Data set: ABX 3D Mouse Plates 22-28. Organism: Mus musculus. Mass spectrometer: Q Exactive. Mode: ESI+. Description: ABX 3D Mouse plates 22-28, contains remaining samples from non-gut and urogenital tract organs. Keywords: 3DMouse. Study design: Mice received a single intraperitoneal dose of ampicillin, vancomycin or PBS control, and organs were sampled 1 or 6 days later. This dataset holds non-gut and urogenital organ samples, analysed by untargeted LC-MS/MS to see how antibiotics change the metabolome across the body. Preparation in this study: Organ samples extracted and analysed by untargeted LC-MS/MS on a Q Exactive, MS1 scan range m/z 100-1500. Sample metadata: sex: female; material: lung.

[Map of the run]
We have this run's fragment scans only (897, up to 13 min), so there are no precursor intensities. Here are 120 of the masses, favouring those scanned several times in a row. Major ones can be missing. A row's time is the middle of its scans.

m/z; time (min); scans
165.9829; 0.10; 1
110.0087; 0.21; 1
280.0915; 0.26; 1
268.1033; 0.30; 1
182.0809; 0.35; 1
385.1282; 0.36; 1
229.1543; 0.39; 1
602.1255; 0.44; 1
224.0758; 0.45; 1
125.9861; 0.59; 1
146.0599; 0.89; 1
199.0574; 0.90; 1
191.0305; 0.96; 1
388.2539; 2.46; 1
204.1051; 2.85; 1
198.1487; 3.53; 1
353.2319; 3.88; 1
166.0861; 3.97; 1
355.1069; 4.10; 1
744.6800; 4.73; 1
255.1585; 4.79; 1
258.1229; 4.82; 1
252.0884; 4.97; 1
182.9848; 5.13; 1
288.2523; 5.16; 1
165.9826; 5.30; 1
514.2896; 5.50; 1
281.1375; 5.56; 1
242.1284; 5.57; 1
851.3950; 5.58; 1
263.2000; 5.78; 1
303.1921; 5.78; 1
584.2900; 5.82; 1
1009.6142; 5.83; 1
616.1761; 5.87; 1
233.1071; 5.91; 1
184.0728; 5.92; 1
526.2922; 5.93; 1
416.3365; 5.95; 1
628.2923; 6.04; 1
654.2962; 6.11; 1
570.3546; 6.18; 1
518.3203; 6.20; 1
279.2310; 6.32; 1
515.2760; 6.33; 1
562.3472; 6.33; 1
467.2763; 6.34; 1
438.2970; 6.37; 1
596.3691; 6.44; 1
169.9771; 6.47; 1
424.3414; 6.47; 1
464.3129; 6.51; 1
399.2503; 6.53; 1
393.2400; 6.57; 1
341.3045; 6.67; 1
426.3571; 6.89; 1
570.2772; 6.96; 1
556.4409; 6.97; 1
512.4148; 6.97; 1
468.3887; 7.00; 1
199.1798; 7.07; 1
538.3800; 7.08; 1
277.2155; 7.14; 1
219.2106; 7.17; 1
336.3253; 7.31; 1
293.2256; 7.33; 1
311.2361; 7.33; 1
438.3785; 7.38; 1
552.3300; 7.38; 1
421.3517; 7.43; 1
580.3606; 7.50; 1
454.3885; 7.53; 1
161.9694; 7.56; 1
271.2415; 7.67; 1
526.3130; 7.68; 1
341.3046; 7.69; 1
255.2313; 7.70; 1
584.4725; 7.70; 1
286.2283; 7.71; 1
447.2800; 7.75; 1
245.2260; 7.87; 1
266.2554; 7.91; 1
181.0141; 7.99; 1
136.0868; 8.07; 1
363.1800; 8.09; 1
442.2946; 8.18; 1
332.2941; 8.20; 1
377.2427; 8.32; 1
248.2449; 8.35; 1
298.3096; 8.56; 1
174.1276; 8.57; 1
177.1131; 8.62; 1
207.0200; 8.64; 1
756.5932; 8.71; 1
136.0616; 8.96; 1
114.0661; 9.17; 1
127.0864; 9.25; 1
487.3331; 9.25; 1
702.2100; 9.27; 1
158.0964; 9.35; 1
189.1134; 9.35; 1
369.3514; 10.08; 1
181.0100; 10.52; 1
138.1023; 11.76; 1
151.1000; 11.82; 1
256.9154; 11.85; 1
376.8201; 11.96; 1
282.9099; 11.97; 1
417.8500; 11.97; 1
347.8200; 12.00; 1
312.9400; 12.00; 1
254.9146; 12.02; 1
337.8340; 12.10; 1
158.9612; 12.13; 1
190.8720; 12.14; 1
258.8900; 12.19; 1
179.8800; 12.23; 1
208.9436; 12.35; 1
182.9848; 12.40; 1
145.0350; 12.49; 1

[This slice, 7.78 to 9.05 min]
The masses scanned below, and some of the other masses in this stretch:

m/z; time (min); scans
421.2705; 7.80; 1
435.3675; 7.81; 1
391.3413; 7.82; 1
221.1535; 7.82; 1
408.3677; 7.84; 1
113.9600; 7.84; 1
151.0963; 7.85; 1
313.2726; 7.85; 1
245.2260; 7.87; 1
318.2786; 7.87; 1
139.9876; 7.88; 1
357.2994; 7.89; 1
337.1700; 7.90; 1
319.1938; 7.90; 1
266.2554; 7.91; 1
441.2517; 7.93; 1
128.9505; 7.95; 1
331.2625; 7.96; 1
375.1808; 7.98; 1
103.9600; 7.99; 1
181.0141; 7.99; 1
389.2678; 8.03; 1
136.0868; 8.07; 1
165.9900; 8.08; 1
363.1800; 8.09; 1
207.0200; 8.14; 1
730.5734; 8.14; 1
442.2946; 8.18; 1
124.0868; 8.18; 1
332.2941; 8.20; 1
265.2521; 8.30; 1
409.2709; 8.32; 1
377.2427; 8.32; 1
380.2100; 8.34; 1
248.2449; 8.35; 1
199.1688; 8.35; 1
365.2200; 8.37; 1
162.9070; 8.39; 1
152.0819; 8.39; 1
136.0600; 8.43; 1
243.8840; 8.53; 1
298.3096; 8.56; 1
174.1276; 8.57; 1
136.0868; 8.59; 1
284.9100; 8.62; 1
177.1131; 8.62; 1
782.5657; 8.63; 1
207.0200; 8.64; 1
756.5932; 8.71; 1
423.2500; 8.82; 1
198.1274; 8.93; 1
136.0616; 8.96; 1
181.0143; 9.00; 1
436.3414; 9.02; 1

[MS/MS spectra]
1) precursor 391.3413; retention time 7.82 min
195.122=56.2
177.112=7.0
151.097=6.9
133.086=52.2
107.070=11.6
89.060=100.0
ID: Likely 2-[2-[2-(2-tetradecoxyethoxy)ethoxy]ethoxy]ethanol, CCCCCCCCCCCCCCOCCOCCOCCOCCO or a close isomer (C22H46O5, [M+H]+). Likely class: Organooxygen compounds.
Peaks:
107.070 C4H11O3+
151.097 C6H15O4+
195.122 C8H19O5+

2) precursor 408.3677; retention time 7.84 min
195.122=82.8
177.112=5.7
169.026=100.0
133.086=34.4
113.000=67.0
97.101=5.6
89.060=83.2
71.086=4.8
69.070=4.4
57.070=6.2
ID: Comes out with scan 1, and the two masses fit one molecule, C22H46O5, as [M+H]+ there and [M+NH4]+ here. That would make the ion C22H50NO5+.
Peaks:
57.070 C4H9+
69.070 C5H9+
71.086 C5H11+
97.101 C7H13+
195.122 C8H19O5+
Chance of each structure for C22H46O5 [M+NH4]+:
2-[2-[2-(2-tetradecoxyethoxy)ethoxy]ethoxy]ethanol, CCCCCCCCCCCCCCOCCOCCOCCOCCO 28%
CCCCCCCCCCCCC(C)OCCOCCOCCOCCO (in silico) 3%
none of these 69%

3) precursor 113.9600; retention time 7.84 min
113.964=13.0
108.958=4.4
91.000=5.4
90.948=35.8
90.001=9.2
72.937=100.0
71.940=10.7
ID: Reads as inorganic or metal-containing ion.

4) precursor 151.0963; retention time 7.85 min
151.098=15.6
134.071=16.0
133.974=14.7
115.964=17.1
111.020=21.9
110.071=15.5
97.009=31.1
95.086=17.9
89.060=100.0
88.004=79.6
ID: Ion C6H15O4+, likely [M+H]+ of C6H14O4; structure open. Some main peaks are unassigned, so the spectrum may be mixed.

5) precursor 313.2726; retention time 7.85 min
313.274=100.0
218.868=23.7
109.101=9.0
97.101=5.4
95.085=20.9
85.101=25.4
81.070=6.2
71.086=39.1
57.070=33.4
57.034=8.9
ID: Probably MG 16:0, C19H38O4, as [M+H-H2O]+.
Peaks:
57.034 C3H5O+
57.070 C4H9+
71.086 C5H11+
81.070 C6H9+
85.101 C6H13+
95.085 C7H11+
97.101 C7H13+
109.101 C8H13+
313.274 C19H37O3+ (precursor)

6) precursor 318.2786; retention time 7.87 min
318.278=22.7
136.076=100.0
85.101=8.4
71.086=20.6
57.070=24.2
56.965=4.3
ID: The ion is C21H36NO+.
Peaks:
57.070 C4H9+
71.086 C5H11+
85.101 C6H13+
136.076 C8H10NO+
318.278 C21H36NO+ (precursor)

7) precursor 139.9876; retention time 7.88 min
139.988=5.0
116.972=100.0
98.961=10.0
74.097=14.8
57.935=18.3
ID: Reads as inorganic or metal-containing ion. This scan alone may not settle the call.

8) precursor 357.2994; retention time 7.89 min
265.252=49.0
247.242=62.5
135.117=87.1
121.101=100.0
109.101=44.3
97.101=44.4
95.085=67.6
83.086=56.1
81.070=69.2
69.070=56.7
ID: A weak lead: MG 18:1, C21H40O4, [M+H]+.
Peaks:
69.070 C5H9+
81.070 C6H9+
83.086 C6H11+
95.085 C7H11+
97.101 C7H13+
109.101 C8H13+
121.101 C9H13+
135.117 C10H15+
247.242 C18H31+
265.252 C18H33O+ (C3H8O3 lost)

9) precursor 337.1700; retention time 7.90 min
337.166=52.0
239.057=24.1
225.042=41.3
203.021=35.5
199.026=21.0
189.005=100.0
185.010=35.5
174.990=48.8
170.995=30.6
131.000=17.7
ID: Probably not a sample metabolite as such: nickel adduct ion, NiC15H35O2S+.

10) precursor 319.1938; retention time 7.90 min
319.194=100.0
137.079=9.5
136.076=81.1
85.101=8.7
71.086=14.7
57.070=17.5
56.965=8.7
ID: Probably not a sample metabolite as such: calcium adduct ion, CaC18H31O2+. This scan alone may not settle the call.

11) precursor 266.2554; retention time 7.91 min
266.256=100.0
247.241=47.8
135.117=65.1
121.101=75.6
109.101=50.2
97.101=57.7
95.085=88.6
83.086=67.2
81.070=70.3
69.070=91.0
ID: A weak lead: FA 18:1, C18H34O2, [M+H-H2O]+. What was isolated is the M+1 isotope of that ion.

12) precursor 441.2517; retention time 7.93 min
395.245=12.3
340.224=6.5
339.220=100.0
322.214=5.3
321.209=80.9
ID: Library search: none. Tentative formulas, best first: C20H43O6P2+ 0.24.

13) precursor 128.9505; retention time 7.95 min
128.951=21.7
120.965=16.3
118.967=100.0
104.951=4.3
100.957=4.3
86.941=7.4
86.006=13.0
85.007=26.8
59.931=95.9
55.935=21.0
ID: Reads as inorganic or metal-containing ion.

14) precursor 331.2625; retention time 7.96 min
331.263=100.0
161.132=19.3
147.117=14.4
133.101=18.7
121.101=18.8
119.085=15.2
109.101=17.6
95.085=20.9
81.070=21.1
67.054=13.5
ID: A weak lead: FA 22:4;O, C22H36O3, [M+H-H2O]+.
Peaks:
67.054 C5H7+
81.070 C6H9+
95.085 C7H11+
109.101 C8H13+
119.085 C9H11+
121.101 C9H13+
133.101 C10H13+
147.117 C11H15+
161.132 C12H17+
331.263 C22H35O2+ (precursor)

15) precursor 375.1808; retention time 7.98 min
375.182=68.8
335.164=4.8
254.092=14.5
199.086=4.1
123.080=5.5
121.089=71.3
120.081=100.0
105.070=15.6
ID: Ion C22H23N4O2+, likely [M+H]+ of C22H22N4O2; structure open.
Peaks:
105.070 C8H9+
120.081 C8H10N+
121.089 C8H11N+•
123.080 C8H11O+
199.086 C12H11N2O+
254.092 C14H12N3O2+
375.182 C22H23N4O2+ (precursor)
Chance of each structure for C22H22N4O2 [M+H]+:
4,6-bis[(2,4-dimethylphenyl)diazenyl]benzene-1,3-diol, Cc1ccc(N=Nc2cc(N=Nc3ccc(C)cc3C)c(O)cc2O)c(C)c1 10%
Cc1ccc(NN=c2ccc(=O)c(=NNc3ccc(C)cc3C)c2=O)c(C)c1 10%
none of these 80%

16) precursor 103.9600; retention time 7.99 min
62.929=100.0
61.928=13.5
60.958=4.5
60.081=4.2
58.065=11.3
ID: Reads as inorganic or metal-containing ion.

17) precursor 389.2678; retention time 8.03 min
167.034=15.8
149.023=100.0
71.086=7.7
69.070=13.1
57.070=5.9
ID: The ion is C24H37O4+.
Peaks:
57.070 C4H9+
69.070 C5H9+
71.086 C5H11+
149.023 C8H5O3+
167.034 C8H7O4+

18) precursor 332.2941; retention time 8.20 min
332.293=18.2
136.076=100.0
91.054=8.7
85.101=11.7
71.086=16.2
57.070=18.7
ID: Ion C22H38NO+, likely [M+H]+ of C22H37NO; structure open.
Peaks:
57.070 C4H9+
71.086 C5H11+
85.101 C6H13+
91.054 C7H7+
136.076 C8H10NO+
332.293 C22H38NO+ (precursor)

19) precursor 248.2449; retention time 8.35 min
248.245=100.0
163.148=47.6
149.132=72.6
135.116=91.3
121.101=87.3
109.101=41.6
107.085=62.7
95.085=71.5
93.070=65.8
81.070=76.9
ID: The ion is C18H31+. What was isolated is the M+1 isotope of that ion.

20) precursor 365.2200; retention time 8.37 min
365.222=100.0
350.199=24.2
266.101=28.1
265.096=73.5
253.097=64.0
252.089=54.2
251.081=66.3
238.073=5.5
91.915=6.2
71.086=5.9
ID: Ion C23H29N2O2+, likely [M+H]+ of C23H28N2O2; structure open. Likely class: Anthracenes.
Peaks:
71.086 C5H11+
251.081 C15H11N2O2+
252.089 C15H12N2O2+•
253.097 C15H13N2O2+
265.096 C16H13N2O2+
350.199 C22H26N2O2+•
365.222 C23H29N2O2+ (precursor)
Chance of each structure for C23H28N2O2 [M+H]+:
1-(methylamino)-4-(octylamino)anthracene-9,10-dione, CCCCCCCCNc1ccc(NC)c2c1C(=O)c1ccccc1C2=O 47%
1-(2-ethylhexylamino)-4-(methylamino)anthracene-9,10-dione, CCCCC(CC)CNc1ccc(NC)c2c1C(=O)c1ccccc1C2=O 18%
none of these 35%

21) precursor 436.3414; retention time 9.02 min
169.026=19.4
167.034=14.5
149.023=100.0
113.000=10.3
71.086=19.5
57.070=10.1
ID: Ion C26H46NO4+, likely [M+NH4]+ of C26H42O4; structure open. Likely class: Benzene and substituted derivatives.
Peaks:
57.070 C4H9+
71.086 C5H11+
149.023 C8H5O3+
167.034 C8H7O4+
Chance of each structure for C26H42O4 [M+NH4]+:
Dinonyl phthalate, CCCCCCCCCOC(=O)c1ccccc1C(=O)OCCCCCCCCC 11%
Octyl decyl phthalate, CCCCCCCCCCOC(=O)c1ccccc1C(=O)OCCCCCCCC 5%
1-O-heptyl 2-O-undecyl benzene-1,2-dicarboxylate, CCCCCCCCCCCOC(=O)c1ccccc1C(=O)OCCCCCCC 4%
bis(2-ethylheptyl) benzene-1,2-dicarboxylate, CCCCCC(CC)COC(=O)c1ccccc1C(=O)OCC(CC)CCCCC 3%
none of these 77%

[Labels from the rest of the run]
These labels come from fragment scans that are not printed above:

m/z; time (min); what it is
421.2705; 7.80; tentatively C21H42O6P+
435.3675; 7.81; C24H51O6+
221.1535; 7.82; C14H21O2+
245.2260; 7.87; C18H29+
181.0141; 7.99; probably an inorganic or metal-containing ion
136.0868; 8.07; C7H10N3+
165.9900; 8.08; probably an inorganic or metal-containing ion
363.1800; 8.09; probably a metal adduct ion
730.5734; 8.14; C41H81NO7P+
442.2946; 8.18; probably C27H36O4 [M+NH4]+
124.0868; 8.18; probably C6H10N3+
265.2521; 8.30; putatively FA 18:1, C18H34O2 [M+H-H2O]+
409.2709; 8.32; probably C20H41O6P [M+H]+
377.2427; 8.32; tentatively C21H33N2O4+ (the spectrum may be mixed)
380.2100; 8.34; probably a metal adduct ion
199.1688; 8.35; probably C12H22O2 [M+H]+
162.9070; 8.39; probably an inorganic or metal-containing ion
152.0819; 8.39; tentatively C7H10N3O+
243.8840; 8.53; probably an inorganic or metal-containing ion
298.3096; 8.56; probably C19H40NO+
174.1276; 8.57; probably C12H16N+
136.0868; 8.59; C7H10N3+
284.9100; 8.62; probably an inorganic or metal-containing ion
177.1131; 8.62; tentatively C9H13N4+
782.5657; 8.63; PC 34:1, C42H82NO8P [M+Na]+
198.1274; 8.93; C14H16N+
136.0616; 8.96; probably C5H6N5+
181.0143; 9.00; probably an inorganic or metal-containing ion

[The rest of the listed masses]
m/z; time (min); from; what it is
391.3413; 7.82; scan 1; likely 2-[2-[2-(2-tetradecoxyethoxy)ethoxy]ethoxy]ethanol or an isomer, C22H46O5 [M+H]+, usually a lab contaminant
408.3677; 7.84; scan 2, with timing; probably [M+NH4]+ of the molecule that gives 391.3413 (C22H46O5), usually a lab contaminant
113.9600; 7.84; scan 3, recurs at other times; probably an inorganic or metal-containing ion (perhaps background, or a peak's tail)
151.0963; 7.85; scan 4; probably C6H14O4 [M+H]+ (the spectrum may be mixed)
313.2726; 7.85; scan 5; likely MG 16:0, C19H38O4 [M+H-H2O]+
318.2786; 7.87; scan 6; C21H36NO+
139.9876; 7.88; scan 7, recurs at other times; probably an inorganic or metal-containing ion (perhaps background, or a peak's tail)
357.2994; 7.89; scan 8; tentatively MG 18:1, C21H40O4 [M+H]+
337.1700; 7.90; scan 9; probably a nickel adduct ion
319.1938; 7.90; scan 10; probably a calcium adduct ion
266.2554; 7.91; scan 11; perhaps an isotope peak of C18H33O+
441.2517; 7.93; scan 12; not assigned
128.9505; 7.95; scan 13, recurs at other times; probably an inorganic or metal-containing ion (perhaps background, or a peak's tail)
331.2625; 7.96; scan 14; tentatively FA 22:4;O, C22H36O3 [M+H-H2O]+
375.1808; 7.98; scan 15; probably C22H22N4O2 [M+H]+
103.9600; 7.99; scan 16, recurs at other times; probably an inorganic or metal-containing ion (perhaps background, or a peak's tail)
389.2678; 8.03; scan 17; C24H37O4+
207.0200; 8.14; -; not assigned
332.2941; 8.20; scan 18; probably C22H37NO [M+H]+
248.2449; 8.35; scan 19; perhaps an isotope peak of C18H31+
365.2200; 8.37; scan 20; probably C23H28N2O2 [M+H]+
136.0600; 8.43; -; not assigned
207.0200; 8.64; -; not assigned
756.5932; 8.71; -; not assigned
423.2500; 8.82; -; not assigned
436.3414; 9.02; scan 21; probably C26H42O4 [M+NH4]+

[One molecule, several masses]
- At 7.82 min, 2 masses probably come from one molecule, likely 2-[2-[2-(2-tetradecoxyethoxy)ethoxy]ethoxy]ethanol or an isomer (C22H46O5), usually a lab contaminant: 391.3413 [M+H]+ and 408.3677 [M+NH4]+.